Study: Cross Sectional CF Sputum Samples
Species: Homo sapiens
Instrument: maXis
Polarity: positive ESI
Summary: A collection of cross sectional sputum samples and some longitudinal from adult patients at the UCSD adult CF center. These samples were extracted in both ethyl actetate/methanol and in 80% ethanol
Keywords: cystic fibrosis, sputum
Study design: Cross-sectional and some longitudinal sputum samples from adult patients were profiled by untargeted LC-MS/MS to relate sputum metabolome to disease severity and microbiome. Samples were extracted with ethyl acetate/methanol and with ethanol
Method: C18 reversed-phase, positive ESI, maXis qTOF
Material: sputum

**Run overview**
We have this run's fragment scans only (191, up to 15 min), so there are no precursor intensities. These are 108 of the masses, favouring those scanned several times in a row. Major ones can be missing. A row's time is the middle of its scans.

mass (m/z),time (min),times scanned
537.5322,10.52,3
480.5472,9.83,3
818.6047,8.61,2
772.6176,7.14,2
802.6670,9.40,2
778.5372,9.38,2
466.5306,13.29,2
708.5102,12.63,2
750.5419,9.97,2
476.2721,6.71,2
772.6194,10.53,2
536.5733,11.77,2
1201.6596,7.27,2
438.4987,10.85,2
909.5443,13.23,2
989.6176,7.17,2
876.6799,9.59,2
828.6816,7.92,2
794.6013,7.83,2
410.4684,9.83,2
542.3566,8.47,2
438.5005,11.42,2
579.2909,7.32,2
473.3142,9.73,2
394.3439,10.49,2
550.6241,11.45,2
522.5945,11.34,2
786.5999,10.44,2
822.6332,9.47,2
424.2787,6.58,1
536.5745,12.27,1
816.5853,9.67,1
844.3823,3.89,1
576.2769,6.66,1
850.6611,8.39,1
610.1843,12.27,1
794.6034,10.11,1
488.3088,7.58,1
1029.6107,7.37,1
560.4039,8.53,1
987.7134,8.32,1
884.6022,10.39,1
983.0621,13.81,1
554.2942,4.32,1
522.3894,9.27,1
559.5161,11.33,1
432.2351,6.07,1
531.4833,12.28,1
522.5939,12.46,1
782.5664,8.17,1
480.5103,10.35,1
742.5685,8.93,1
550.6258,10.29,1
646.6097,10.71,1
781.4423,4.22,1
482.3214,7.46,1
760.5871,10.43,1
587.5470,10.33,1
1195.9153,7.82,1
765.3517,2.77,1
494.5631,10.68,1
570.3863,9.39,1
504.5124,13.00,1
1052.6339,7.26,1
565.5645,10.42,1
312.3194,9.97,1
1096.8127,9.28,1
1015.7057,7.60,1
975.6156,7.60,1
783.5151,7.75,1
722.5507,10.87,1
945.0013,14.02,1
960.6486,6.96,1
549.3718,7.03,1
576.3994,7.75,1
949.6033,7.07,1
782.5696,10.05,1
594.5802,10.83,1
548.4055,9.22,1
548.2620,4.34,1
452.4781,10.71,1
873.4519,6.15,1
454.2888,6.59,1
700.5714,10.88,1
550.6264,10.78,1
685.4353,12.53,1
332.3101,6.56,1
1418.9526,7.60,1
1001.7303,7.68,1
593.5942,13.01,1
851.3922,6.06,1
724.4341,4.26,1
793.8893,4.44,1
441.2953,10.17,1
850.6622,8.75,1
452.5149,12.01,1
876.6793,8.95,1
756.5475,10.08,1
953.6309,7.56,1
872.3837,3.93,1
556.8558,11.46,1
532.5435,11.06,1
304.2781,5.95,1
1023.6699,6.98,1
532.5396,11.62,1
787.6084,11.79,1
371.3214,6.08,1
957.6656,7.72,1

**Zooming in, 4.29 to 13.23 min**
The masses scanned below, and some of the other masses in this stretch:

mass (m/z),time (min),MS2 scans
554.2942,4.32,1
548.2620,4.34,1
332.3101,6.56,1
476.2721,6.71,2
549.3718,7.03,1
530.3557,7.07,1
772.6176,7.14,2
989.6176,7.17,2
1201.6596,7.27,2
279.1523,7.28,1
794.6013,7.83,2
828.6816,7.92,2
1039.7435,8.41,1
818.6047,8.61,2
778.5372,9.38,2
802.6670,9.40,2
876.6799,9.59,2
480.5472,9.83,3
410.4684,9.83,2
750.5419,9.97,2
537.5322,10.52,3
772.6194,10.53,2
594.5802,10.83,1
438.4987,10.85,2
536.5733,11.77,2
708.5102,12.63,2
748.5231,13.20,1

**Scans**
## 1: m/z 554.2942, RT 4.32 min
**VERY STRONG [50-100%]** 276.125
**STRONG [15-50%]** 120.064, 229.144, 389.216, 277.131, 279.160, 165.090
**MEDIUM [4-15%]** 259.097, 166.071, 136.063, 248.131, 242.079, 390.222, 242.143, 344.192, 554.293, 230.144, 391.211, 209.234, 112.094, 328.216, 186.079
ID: Unknown.

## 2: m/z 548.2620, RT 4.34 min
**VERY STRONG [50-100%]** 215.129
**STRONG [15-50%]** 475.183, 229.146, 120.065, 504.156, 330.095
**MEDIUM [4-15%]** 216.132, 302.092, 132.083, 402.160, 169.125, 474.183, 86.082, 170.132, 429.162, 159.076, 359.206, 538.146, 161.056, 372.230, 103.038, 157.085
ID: Not annotated.

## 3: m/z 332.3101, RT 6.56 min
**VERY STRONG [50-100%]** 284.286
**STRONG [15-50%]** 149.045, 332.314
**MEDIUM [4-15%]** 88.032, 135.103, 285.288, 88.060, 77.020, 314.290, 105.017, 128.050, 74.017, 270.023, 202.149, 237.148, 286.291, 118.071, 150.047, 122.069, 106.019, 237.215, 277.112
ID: No annotation.

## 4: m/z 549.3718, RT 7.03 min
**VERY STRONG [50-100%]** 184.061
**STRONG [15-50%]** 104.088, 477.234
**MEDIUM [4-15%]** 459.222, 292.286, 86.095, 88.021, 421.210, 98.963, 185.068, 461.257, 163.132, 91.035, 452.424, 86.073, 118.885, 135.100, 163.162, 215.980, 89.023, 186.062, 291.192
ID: No annotation.

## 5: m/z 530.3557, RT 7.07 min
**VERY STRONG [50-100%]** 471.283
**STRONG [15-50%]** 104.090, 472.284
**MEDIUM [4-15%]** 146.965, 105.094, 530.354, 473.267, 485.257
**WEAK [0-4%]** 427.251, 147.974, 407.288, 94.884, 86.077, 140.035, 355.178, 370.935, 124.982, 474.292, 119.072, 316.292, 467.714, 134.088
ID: Ion formula probably C26H54NNaO6P+. (p = 0.59).
Annotated peaks:
530.354 C26H54NNaO6P+ precursor
471.283 C23H45NaO6P+ loss of C3H9N

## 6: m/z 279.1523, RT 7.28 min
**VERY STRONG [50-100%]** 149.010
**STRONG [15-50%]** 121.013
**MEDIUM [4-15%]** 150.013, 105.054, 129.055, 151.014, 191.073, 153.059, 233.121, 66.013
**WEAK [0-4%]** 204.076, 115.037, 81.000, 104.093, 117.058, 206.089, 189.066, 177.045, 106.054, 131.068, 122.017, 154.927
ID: Unassigned.

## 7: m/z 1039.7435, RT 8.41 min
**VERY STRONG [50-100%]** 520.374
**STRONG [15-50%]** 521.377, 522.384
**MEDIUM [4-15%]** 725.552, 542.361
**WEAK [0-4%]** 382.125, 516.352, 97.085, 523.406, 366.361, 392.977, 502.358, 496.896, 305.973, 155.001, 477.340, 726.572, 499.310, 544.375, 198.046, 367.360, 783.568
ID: Ion formula probably C54H109N2O12P2+. This ion alone may not settle the call. Some main peaks are unassigned, so the spectrum may be mixed.

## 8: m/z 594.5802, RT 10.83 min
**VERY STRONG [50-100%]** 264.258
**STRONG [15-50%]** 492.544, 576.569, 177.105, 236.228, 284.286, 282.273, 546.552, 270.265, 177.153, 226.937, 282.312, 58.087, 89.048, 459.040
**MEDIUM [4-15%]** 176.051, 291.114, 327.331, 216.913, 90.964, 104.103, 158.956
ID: Ion formula probably C38H76NO3+. Some main peaks are unassigned, so the spectrum may be mixed.

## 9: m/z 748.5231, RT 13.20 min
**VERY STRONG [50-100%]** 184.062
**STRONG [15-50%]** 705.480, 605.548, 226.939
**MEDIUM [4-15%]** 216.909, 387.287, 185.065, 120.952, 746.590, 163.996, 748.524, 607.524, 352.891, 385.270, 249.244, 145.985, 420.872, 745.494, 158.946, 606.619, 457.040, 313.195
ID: A weak lead: PE O-36:4, C41H76NO7P, [M+Na]+. This ion alone may not settle the call. (p = 0.67).
Annotated peaks:
748.524 C41H76NNaO7P+ precursor
705.480 C39H71NaO7P+ loss of C2H5N
313.195 C24H25+
163.996 C5H3NNaO4+
158.946 C2HNaO5P+

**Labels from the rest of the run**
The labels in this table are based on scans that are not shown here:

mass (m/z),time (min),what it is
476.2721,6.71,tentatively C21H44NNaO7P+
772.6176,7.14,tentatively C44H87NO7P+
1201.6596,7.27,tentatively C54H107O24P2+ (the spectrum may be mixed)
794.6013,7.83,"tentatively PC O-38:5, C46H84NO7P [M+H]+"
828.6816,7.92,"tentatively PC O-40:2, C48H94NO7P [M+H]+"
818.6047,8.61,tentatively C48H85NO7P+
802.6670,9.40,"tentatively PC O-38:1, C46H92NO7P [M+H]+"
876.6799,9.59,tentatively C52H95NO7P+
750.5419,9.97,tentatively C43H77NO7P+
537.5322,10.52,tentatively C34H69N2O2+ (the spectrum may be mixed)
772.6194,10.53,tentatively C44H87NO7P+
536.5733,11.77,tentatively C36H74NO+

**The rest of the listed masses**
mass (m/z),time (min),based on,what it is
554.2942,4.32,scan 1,unknown
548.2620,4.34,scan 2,unknown
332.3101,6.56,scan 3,unknown
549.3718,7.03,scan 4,unknown
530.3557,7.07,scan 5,tentatively C26H54NNaO6P+
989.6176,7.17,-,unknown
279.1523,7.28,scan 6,unknown
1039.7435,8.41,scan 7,tentatively C54H109N2O12P2+ (the spectrum may be mixed)
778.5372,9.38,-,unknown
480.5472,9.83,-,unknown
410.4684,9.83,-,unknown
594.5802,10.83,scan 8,tentatively C38H76NO3+ (the spectrum may be mixed)
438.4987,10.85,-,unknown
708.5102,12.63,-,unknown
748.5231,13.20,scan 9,"tentatively PE O-36:4, C41H76NO7P [M+Na]+"